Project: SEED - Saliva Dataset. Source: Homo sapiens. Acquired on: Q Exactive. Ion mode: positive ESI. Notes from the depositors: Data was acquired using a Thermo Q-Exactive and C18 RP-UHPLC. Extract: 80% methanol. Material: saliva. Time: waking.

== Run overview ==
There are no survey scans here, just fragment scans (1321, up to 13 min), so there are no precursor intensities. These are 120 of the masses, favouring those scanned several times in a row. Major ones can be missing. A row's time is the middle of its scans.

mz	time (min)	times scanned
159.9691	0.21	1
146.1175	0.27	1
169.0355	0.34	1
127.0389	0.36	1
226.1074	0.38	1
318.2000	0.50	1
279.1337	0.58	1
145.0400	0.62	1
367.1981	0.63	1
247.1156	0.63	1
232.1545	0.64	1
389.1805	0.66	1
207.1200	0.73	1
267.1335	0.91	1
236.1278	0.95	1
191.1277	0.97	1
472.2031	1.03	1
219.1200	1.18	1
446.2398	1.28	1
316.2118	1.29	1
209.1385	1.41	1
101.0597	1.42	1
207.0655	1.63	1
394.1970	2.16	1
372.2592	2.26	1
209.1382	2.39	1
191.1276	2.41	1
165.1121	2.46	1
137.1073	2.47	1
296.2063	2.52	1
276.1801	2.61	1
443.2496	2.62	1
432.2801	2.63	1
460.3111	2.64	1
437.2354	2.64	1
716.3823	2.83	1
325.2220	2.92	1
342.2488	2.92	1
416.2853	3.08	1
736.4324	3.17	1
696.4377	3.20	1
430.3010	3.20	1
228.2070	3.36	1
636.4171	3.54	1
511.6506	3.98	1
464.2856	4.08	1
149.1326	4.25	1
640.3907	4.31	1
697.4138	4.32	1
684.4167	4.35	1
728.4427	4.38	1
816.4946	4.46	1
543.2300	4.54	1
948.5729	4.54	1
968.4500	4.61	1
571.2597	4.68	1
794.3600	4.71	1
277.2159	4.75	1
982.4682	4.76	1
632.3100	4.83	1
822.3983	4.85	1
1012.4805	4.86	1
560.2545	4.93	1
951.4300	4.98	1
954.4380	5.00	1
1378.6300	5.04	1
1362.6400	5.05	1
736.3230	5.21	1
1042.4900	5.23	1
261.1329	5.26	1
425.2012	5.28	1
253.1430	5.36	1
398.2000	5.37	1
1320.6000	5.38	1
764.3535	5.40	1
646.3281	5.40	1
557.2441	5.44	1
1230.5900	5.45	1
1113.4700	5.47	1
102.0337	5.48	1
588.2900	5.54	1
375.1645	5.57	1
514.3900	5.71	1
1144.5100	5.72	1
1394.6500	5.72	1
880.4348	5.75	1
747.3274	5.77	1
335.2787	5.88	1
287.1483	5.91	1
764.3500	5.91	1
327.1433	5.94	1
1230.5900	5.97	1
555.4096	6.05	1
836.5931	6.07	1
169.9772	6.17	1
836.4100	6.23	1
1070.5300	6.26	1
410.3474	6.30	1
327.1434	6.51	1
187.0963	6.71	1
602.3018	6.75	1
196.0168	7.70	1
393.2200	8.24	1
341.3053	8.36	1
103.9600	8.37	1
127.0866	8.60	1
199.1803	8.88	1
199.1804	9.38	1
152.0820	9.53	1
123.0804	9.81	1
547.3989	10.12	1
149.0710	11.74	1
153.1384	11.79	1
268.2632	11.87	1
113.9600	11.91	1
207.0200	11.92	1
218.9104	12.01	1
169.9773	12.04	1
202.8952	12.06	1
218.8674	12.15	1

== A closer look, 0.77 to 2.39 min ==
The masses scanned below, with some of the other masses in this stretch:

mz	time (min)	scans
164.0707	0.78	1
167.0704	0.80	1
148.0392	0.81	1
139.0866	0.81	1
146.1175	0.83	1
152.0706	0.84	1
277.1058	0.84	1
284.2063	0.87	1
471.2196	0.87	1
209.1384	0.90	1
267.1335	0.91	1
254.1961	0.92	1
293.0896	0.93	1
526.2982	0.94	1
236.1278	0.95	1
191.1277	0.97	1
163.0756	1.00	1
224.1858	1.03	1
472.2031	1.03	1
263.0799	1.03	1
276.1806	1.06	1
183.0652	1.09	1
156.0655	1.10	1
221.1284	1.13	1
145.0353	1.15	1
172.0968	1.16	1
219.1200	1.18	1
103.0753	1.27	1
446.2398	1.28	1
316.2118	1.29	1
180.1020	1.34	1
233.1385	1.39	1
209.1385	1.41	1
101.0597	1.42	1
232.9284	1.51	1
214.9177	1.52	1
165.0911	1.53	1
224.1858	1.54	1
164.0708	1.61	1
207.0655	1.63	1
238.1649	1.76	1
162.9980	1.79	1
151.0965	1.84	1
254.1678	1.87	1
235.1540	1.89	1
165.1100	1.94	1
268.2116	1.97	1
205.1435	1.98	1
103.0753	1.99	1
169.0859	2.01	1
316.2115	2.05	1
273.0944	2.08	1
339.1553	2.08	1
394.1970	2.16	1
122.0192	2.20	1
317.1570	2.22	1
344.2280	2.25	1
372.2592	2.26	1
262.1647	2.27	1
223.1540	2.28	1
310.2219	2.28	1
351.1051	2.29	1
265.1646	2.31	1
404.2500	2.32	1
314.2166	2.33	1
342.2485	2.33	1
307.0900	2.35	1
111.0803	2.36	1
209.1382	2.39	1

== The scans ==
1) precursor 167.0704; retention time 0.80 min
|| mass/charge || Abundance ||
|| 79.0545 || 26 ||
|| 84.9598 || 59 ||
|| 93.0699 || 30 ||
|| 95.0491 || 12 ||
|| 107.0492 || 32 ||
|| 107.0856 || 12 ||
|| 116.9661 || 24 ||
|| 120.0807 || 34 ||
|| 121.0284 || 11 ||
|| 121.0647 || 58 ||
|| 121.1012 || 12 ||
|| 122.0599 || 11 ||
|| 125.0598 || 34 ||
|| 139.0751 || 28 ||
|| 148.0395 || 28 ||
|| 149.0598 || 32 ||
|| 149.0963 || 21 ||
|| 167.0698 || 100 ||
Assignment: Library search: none. No confident formula. Losses from the precursor: H2O to 149.0598, C2H2O to 125.0598, CH2O2 to 121.0647, C2H4O2 to 107.0492. Fragments with one fitting formula: 125.0598 C7H9O2+, 122.0599 C7H8NO+, 121.0647 C8H9O+, 107.0856 C8H11+, 107.0492 C7H7O+, 95.0491 C6H7O+, 93.0699 C7H9+, 79.0545 C6H7+.

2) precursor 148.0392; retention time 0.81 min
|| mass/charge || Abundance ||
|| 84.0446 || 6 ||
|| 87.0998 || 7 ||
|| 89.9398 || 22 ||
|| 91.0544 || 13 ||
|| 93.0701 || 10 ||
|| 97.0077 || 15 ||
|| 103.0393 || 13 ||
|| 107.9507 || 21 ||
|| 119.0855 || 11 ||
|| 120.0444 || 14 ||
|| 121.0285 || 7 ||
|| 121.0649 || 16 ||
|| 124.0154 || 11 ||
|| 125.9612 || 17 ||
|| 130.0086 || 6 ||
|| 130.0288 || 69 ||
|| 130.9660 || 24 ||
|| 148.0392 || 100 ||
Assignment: Likely formula C8H5NO2 ([M+H]+, ion C8H6NO2+).

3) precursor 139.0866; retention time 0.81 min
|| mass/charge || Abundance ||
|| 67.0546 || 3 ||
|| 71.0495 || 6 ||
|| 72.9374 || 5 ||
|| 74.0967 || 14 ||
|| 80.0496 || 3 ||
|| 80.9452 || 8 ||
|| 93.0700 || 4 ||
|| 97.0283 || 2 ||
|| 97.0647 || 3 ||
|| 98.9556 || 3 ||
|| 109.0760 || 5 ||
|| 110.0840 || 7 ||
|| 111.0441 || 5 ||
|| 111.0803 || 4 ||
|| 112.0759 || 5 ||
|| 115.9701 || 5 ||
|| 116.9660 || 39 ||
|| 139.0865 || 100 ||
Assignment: Best ion formula, uncertain: C7H11N2O+.

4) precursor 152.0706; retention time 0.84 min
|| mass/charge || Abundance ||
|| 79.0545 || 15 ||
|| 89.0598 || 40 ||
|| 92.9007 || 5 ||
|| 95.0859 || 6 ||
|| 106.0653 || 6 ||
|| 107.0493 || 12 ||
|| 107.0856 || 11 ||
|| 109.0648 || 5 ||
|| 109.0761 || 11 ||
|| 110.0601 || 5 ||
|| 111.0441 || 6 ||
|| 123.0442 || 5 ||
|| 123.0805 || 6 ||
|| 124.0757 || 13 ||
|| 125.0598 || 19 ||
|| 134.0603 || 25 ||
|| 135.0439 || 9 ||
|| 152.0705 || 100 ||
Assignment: Composition C8H10NO2+; not identified further.
Fragment ions: 79.0545: C6H7+ (C2H3NO2 lost) | 106.0653: C7H8N+ (CH2O2 lost) | 107.0493: C7H7O+ (CH3NO lost) | 109.0648: C7H9O+ (HNCO lost) | 110.0601: C6H8NO+ (C2H2O lost) | 111.0441: C6H7O2+ (C2H3N lost) | 123.0442: C7H7O2+ (CH3N lost) | 124.0757: C7H10NO+ (CO lost) | 125.0598: C7H9O2+ (HCN lost) | 134.0603: C8H8NO+ (H2O lost) | 135.0439: C8H7O2+ (NH3 lost) | 152.0705: precursor

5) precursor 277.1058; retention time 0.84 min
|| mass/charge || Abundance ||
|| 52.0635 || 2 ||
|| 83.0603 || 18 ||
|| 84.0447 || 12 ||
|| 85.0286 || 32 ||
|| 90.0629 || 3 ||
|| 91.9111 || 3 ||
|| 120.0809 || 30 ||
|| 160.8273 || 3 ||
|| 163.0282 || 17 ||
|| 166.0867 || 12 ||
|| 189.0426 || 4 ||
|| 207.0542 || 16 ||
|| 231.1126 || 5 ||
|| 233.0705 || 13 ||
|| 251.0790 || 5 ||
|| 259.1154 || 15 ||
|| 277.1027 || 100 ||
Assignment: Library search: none. No confident formula. Fragments with one fitting formula: 166.0867 C9H12NO2+, 120.0809 C8H10N+, 85.0286 C4H5O2+, 84.0447 C4H6NO+, 83.0603 C4H7N2+.

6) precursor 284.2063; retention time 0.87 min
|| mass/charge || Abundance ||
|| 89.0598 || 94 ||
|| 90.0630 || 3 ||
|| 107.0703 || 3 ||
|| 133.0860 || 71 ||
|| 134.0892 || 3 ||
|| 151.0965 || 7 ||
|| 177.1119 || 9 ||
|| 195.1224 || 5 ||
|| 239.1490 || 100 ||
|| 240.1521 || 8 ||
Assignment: [M+NH4]+ of C12H26O6; best candidate, uncertain: 3,6,9,12,15-Pentaoxaheptadecan-1-ol, CCOCCOCCOCCOCCOCCO. Likely class: Organooxygen compounds.
Fragment ions: 89.0598: C4H9O2+ | 133.0860: C6H13O3+ | 151.0965: C6H15O4+ | 195.1224: C8H19O5+ (C4H11NO lost) | 239.1490: C10H23O6+ (C2H7N lost)
Chance of each structure for C12H26O6 [M+NH4]+: 55% 3,6,9,12,15-Pentaoxaheptadecan-1-ol, CCOCCOCCOCCOCCOCCO | 45% other

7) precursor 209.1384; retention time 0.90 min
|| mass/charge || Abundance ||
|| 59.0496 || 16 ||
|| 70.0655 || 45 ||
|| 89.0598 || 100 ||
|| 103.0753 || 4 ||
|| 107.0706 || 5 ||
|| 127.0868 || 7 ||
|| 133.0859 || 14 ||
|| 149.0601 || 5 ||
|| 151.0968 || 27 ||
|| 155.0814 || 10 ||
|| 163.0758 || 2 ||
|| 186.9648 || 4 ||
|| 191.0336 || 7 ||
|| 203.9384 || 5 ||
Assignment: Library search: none. No confident formula. Fragments with one fitting formula: 133.0859 C6H13O3+, 127.0868 C6H11N2O+, 107.0706 C4H11O3+, 89.0598 C4H9O2+, 70.0655 C4H8N+, 59.0496 C3H7O+.

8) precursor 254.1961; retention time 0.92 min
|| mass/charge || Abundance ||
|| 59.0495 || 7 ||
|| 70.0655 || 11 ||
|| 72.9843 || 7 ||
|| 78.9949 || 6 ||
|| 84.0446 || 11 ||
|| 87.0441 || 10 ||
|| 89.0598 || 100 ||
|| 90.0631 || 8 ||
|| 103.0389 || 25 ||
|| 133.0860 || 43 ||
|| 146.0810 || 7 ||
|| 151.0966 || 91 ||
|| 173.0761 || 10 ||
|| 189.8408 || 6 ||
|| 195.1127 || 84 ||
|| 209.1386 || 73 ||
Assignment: Likely formula C11H24O5 ([M+NH4]+, ion C11H28NO5+). Likely class: Organooxygen compounds.
Fragment ions: 59.0495: C3H7O+ | 87.0441: C4H7O2+ | 89.0598: C4H9O2+ | 103.0389: C4H7O3+ | 133.0860: C6H13O3+ | 151.0966: C6H15O4+ | 209.1386: C9H21O5+ (C2H7N lost)
Chance of each structure for C11H24O5 [M+NH4]+: 15% 2-[2-[2-(1-ethoxypropan-2-yloxy)ethoxy]ethoxy]ethanol, CCOCC(C)OCCOCCOCCO | 7% CCOC(C)COCCOCCOCCO (in silico) | 78% other

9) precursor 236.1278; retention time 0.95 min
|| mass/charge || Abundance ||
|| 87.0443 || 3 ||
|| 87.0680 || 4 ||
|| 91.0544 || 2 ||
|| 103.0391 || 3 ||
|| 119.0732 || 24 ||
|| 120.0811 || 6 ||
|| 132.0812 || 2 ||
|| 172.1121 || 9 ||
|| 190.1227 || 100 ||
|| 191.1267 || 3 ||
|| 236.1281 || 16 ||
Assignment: Likely formula C13H17NO3 ([M+H]+, ion C13H18NO3+). Likely class: Carboxylic acids and derivatives.
Fragment ions: 119.0732: C8H9N+• | 120.0811: C8H10N+ | 172.1121: C12H14N+ (CH2O2 + H2O lost) | 190.1227: C12H16NO+ (CH2O2 lost) | 236.1281: precursor
Chance of each structure for C13H17NO3 [M+H]+: 19% CC(=O)C(C)NC(Cc1ccccc1)C(=O)O (in silico) | 81% other

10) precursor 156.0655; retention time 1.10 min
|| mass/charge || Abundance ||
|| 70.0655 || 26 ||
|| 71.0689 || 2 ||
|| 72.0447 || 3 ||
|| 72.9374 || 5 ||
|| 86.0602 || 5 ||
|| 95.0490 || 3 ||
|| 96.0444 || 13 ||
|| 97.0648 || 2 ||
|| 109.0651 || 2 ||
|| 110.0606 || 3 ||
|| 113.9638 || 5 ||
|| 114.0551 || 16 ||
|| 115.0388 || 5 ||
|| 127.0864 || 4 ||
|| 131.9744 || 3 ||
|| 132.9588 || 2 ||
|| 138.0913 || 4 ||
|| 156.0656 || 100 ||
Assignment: Composition C7H10NO3+; not identified further.
Fragment ions: 70.0655: C4H8N+ (C3H2O3 lost) | 72.0447: C3H6NO+ (C4H4O2 lost) | 86.0602: C4H8NO+ (C3H2O2 lost) | 95.0490: C6H7O+ (CH3NO2 lost) | 96.0444: C5H6NO+ (C2H4O2 lost) | 97.0648: C6H9O+ (CHNO2 lost) | 110.0606: C6H8NO+ (CH2O2 lost) | 114.0551: C5H8NO2+ (C2H2O lost) | 115.0388: C5H7O3+ (C2H3N lost) | 156.0656: precursor

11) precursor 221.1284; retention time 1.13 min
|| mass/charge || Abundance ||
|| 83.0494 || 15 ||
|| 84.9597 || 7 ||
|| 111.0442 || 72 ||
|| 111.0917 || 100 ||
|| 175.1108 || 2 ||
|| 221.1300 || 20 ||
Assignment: Likely formula C12H16N2O2 ([M+H]+, ion C12H17N2O2+). A better scan would help confirm this.
Fragment ions: 83.0494: C5H7O+ | 111.0442: C6H7O2+ | 111.0917: C6H11N2+ | 221.1300: precursor

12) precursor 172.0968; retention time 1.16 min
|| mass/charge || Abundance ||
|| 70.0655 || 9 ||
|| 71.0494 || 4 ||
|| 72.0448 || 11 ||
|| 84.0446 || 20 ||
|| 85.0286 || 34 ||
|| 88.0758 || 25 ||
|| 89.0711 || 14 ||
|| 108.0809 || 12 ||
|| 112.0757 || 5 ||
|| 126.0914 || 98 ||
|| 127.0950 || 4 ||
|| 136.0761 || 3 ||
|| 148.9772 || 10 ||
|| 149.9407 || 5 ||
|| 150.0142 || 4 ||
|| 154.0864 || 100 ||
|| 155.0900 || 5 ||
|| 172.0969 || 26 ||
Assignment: Composition C8H14NO3+; not identified further.
Fragment ions: 70.0655: C4H8N+ | 72.0448: C3H6NO+ | 84.0446: C4H6NO+ (C4H8O2 lost) | 85.0286: C4H5O2+ (C4H9NO lost) | 88.0758: C4H10NO+ (C4H4O2 lost) | 108.0809: C7H10N+ (CH2O2 + H2O lost) | 112.0757: C6H10NO+ (C2H4O2 lost) | 126.0914: C7H12NO+ (CH2O2 lost) | 154.0864: C8H12NO2+ (H2O lost) | 172.0969: precursor

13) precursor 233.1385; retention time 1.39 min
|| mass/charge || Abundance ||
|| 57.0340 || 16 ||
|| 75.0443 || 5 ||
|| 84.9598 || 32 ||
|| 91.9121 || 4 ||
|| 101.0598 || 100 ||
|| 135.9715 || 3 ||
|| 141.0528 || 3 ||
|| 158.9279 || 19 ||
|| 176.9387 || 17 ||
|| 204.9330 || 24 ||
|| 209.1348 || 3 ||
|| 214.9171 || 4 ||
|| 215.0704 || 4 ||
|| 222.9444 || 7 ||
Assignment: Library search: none. No confident formula. Fragments with one fitting formula: 101.0598 C5H9O2+, 75.0443 C3H7O2+, 57.0340 C3H5O+.

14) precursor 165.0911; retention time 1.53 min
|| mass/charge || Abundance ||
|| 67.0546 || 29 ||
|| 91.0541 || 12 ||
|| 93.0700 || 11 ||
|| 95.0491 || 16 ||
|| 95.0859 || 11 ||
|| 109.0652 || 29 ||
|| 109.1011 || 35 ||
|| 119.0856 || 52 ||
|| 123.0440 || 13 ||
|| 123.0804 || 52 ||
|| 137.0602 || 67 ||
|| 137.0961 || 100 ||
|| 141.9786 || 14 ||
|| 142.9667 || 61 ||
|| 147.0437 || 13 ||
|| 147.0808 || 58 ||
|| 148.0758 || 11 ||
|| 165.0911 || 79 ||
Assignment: Composition C10H13O2+; not identified further.
Fragment ions: 67.0546: C5H7+ (C5H6O2 lost) | 91.0541: C7H7+ (C3H6O2 lost) | 93.0700: C7H9+ (C3H4O2 lost) | 95.0491: C6H7O+ (C4H6O lost) | 95.0859: C7H11+ (C3H2O2 lost) | 109.0652: C7H9O+ (C3H4O lost) | 109.1011: C8H13+ (C2O2 lost) | 119.0856: C9H11+ (CH2O2 lost) | 123.0440: C7H7O2+ (C3H6 lost) | 123.0804: C8H11O+ (C2H2O lost) | 137.0602: C8H9O2+ (C2H4 lost) | 137.0961: C9H13O+ (CO lost) | 147.0808: C10H11O+ (H2O lost) | 165.0911: precursor

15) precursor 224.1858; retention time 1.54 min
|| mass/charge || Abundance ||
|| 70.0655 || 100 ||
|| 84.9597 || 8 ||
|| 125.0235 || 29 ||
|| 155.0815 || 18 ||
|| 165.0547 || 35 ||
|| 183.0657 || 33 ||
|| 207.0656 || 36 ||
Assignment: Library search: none. No confident formula.

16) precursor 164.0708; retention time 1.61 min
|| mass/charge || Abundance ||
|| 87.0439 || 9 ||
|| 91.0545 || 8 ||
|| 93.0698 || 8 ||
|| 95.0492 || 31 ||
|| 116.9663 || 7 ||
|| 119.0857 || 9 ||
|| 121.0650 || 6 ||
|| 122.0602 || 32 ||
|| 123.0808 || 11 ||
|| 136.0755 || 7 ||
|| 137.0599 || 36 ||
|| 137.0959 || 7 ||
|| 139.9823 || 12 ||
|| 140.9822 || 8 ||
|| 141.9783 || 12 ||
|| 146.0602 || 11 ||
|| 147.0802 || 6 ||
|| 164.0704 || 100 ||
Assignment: Composition C9H10NO2+; not identified further.
Fragment ions: 87.0439: C4H7O2+ (C5H3N lost) | 91.0545: C7H7+ (C2H3NO2 lost) | 93.0698: C7H9+ (C2HNO2 lost) | 95.0492: C6H7O+ (C3H3NO lost) | 121.0650: C8H9O+ (HNCO lost) | 122.0602: C7H8NO+ (C2H2O lost) | 136.0755: C8H10NO+ (CO lost) | 137.0599: C8H9O2+ (HCN lost) | 146.0602: C9H8NO+ (H2O lost) | 164.0704: precursor

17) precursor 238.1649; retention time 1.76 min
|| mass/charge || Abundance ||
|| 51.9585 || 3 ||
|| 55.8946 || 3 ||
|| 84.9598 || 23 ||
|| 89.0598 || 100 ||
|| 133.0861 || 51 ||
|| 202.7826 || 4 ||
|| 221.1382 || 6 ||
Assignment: Likely formula C10H20O5 ([M+NH4]+, ion C10H24NO5+). Likely class: Organooxygen compounds.
Fragment ions: 89.0598: C4H9O2+ | 133.0861: C6H13O3+ | 221.1382: C10H21O5+ (NH3 lost)
Chance of each structure: 46% 15-Crown-5, C1COCCOCCOCCOCCO1 as [M+NH4]+ | 7% 1,2,5,8,11-pentaoxacyclopentadecane, C1CCOOCCOCCOCCOC1 as [M+NH4]+ | 3% 2-[2-[2-[2-(2-aminoethoxy)ethoxy]ethoxy]ethoxy]ethanol, NCCOCCOCCOCCOCCO as [M+H]+ | 3% 2-(1,4,7,10-tetraoxacyclododec-2-yl)ethanol, OCCC1COCCOCCOCCO1 as [M+NH4]+ | 41% other

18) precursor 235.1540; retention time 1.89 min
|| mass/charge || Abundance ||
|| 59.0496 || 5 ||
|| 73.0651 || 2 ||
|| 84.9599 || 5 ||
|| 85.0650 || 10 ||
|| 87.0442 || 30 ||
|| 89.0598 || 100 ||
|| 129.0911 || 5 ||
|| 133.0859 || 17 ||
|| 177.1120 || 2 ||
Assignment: Likely formula C11H22O5 ([M+H]+, ion C11H23O5+). Likely class: Organooxygen compounds.
Fragment ions: 59.0496: C3H7O+ | 85.0650: C5H9O+ | 87.0442: C4H7O2+ | 89.0598: C4H9O2+ | 129.0911: C7H13O2+ | 133.0859: C6H13O3+
Chance of each structure for C11H22O5 [M+H]+: 38% 2-[2-[2-(2-prop-2-enoxyethoxy)ethoxy]ethoxy]ethanol, C=CCOCCOCCOCCOCCO | 12% 2-[2-[2-(2-prop-1-en-2-yloxyethoxy)ethoxy]ethoxy]ethanol, C=C(C)OCCOCCOCCOCCO | 50% other

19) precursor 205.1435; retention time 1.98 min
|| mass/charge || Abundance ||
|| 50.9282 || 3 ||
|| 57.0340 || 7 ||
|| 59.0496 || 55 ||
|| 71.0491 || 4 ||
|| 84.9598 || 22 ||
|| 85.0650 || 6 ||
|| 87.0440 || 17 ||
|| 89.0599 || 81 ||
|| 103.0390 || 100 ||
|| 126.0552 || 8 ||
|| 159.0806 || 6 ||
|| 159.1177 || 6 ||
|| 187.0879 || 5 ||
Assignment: Likely formula C10H20O4 ([M+H]+, ion C10H21O4+).
Fragment ions: 57.0340: C3H5O+ | 59.0496: C3H7O+ | 85.0650: C5H9O+ | 87.0440: C4H7O2+ | 89.0599: C4H9O2+ | 103.0390: C4H7O3+

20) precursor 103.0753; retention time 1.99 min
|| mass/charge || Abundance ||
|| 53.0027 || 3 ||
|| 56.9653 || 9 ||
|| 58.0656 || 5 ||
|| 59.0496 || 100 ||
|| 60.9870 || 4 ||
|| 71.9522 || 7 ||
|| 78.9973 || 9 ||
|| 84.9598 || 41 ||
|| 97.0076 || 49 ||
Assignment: Composition C5H11O2+; not identified further.
Fragment ions: 59.0496: C3H7O+ (C2H4O lost)
Chance of each structure: 14% 2-(2-Methoxyethoxy)ethanol, COCCOCCO as [M+H-H2O]+ | 7% 2,4-Dimethyl-1,3-dioxolane, CC1COC(C)O1 as [M+H]+ | 79% other

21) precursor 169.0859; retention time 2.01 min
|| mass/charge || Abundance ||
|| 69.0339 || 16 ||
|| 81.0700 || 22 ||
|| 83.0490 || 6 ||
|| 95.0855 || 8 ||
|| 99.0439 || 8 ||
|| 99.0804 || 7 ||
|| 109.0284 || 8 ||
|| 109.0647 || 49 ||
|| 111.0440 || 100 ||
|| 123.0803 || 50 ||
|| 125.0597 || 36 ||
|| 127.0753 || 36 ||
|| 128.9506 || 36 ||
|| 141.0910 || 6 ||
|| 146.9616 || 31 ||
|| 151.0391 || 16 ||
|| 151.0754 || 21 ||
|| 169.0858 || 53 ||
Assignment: Likely formula C9H12O3 ([M+H]+, ion C9H13O3+).
Fragment ions: 69.0339: C4H5O+ | 81.0700: C6H9+ (C3H4O3 lost) | 83.0490: C5H7O+ (C4H6O2 lost) | 95.0855: C7H11+ (C2H2O3 lost) | 99.0439: C5H7O2+ (C4H6O lost) | 99.0804: C6H11O+ (C3H2O2 lost) | 109.0284: C6H5O2+ (C3H8O lost) | 109.0647: C7H9O+ (C2H4O2 lost) | 111.0440: C6H7O2+ (C3H6O lost) | 123.0803: C8H11O+ (CH2O2 lost) | 125.0597: C7H9O2+ (C2H4O lost) | 127.0753: C7H11O2+ (C2H2O lost) | 141.0910: C8H13O2+ (CO lost) | 151.0754: C9H11O2+ (H2O lost) | 169.0858: precursor
Chance of each structure for C9H12O3 [M+H]+: 4% 2-methyl-2-(2-oxopropyl)cyclopentane-1,3-dione, CC(=O)CC1(C)C(=O)CCC1=O | 4% 2-(3-oxobutyl)cyclopentane-1,3-dione, CC(=O)CCC1C(=O)CCC1=O | 3% 2-acetyl-5-methylcyclohexane-1,3-dione, CC(=O)C1C(=O)CC(C)CC1=O | 89% other

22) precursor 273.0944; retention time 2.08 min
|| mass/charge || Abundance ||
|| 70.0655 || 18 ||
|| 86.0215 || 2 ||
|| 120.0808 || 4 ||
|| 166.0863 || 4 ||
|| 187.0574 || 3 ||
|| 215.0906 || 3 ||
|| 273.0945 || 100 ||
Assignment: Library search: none. No confident formula. Fragments with one fitting formula: 120.0808 C8H10N+, 70.0655 C4H8N+.

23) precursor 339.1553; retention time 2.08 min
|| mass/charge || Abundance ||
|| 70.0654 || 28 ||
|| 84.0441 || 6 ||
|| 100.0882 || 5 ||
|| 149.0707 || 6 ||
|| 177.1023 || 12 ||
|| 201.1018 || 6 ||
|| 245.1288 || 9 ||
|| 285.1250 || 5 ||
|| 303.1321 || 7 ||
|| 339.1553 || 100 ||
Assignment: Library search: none. Ranked ion formulas (unconfirmed): C16H23N2O6+ 0.68. The first would be C16H22N2O6 as [M+H]+. Under C16H23N2O6+: assigned product ions: 245.1288 C14H17N2O2+, 201.1018 C12H13N2O+, 177.1023 C10H13N2O+, 149.0707 C8H9N2O+, 84.0441 C4H6NO+, 70.0654 C4H8N+. Losses from the precursor: C6H10O5 to 177.1023.

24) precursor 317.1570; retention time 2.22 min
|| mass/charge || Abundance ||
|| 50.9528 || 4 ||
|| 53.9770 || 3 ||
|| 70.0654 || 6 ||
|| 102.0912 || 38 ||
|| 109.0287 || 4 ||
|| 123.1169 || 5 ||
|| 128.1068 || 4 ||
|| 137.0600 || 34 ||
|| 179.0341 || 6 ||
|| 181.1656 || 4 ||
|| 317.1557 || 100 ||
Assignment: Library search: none. No confident formula. Fragments with one fitting formula: 137.0600 C8H9O2+, 128.1068 C7H14NO+, 123.1169 C9H15+, 109.0287 C6H5O2+, 102.0912 C5H12NO+, 70.0654 C4H8N+.

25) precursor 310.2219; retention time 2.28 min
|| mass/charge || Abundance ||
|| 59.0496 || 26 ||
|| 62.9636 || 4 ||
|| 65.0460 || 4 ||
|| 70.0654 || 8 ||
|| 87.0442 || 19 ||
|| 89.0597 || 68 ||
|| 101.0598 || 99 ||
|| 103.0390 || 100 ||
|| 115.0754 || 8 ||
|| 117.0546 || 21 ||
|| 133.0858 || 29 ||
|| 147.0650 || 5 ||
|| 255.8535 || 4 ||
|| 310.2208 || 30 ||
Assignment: Best ion formula, uncertain: C14H32NO6+.
Fragment ions: 59.0496: C3H7O+ | 70.0654: C4H8N+ | 87.0442: C4H7O2+ | 89.0597: C4H9O2+ | 101.0598: C5H9O2+ | 103.0390: C4H7O3+ | 115.0754: C6H11O2+ | 117.0546: C5H9O3+ | 133.0858: C6H13O3+ | 147.0650: C6H11O4+ | 310.2208: precursor

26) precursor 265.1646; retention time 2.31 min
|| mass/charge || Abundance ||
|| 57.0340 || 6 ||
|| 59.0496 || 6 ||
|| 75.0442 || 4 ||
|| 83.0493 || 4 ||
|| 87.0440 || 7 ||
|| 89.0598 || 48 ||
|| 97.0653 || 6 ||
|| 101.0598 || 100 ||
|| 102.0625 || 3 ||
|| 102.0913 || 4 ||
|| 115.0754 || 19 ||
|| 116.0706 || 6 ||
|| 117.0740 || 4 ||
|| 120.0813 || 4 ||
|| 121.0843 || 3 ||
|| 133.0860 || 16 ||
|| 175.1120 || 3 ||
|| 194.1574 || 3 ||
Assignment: Composition C12H25O6+; not identified further. Likely class: Organooxygen compounds.
Fragment ions: 57.0340: C3H5O+ | 59.0496: C3H7O+ | 87.0440: C4H7O2+ | 89.0598: C4H9O2+ | 97.0653: C6H9O+ | 101.0598: C5H9O2+ | 115.0754: C6H11O2+ | 133.0860: C6H13O3+
Chance of each structure: 10% 5-methoxy-2-methyloxolan-3-ol, COC1CC(O)C(C)O1 as [2M+H]+ | 7% 4,4-Dimethoxy-2-butanone, COC(CC(C)=O)OC as [2M+H]+ | 5% 18-Crown-6, C1COCCOCCOCCOCCOCCO1 as [M+H]+ | 4% 4-hydroxy-5-methoxypentan-2-one, COCC(O)CC(C)=O as [2M+H]+ | 74% other

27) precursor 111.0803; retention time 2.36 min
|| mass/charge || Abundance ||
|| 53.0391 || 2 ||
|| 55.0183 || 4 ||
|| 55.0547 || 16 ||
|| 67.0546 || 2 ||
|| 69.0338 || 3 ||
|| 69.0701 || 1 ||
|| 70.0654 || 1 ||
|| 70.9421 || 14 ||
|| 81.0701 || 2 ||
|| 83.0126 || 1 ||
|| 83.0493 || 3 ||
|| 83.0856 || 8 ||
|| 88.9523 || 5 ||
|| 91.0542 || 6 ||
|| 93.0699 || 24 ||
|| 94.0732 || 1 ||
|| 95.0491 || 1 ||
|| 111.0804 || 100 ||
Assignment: Composition C7H11O+; not identified further.
Fragment ions: 53.0391: C4H5+ (C3H6O lost) | 55.0183: C3H3O+ (C4H8 lost) | 55.0547: C4H7+ (C3H4O lost) | 67.0546: C5H7+ (C2H4O lost) | 69.0338: C4H5O+ (C3H6 lost) | 69.0701: C5H9+ (C2H2O lost) | 81.0701: C6H9+ (CH2O lost) | 83.0493: C5H7O+ (C2H4 lost) | 83.0856: C6H11+ (CO lost) | 93.0699: C7H9+ (H2O lost) | 111.0804: precursor

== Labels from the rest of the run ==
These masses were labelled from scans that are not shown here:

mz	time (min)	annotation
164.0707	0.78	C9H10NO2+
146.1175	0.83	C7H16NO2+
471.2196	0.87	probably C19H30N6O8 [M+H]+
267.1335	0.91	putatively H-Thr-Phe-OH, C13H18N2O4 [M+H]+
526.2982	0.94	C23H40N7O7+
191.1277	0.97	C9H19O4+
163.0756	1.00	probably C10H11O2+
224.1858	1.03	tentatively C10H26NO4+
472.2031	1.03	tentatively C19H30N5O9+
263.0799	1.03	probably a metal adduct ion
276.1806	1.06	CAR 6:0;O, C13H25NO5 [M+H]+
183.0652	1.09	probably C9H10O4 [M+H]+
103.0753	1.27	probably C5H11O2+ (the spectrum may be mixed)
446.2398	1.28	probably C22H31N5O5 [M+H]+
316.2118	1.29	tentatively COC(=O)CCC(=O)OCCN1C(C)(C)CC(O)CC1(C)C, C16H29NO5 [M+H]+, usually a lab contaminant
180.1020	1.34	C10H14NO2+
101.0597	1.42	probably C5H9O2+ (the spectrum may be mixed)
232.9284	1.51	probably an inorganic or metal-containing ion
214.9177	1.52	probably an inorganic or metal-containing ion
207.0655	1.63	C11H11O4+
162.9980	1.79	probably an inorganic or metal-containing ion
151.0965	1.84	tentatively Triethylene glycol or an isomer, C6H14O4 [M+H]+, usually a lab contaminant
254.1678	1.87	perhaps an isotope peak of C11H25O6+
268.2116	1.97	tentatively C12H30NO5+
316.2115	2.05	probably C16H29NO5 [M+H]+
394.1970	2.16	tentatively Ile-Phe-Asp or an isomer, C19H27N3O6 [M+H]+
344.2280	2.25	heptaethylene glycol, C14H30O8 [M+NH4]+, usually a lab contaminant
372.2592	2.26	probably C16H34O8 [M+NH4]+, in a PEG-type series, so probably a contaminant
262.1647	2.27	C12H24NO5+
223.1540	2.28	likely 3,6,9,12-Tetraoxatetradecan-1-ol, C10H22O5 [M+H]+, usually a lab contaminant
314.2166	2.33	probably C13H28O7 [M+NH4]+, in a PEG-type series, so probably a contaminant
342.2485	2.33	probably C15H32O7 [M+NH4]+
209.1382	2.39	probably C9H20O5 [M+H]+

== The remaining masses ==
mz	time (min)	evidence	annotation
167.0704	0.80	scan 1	not assigned
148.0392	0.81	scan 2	probably C8H5NO2 [M+H]+
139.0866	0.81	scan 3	tentatively C7H11N2O+
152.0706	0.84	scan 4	C8H10NO2+
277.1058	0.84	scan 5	not assigned
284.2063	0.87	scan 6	tentatively 3,6,9,12,15-Pentaoxaheptadecan-1-ol, C12H26O6 [M+NH4]+, usually a lab contaminant
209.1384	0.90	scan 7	not assigned
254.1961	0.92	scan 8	probably C11H24O5 [M+NH4]+
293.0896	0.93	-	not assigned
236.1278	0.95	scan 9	probably C13H17NO3 [M+H]+
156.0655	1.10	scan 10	C7H10NO3+
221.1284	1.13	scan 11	probably C12H16N2O2 [M+H]+
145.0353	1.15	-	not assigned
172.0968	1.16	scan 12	C8H14NO3+
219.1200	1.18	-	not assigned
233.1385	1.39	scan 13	not assigned
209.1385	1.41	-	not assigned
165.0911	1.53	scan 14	C10H13O2+
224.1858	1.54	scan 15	not assigned
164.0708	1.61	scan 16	C9H10NO2+
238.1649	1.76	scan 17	probably C10H20O5 [M+NH4]+
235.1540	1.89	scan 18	probably C11H22O5 [M+H]+
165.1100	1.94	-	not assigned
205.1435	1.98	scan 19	probably C10H20O4 [M+H]+
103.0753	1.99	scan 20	C5H11O2+
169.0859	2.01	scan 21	probably C9H12O3 [M+H]+
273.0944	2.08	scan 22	not assigned
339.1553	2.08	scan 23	not assigned
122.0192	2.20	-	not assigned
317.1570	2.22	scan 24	not assigned
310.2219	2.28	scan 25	tentatively C14H32NO6+
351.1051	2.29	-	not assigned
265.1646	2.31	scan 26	C12H25O6+
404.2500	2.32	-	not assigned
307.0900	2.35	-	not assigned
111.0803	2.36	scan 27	C7H11O+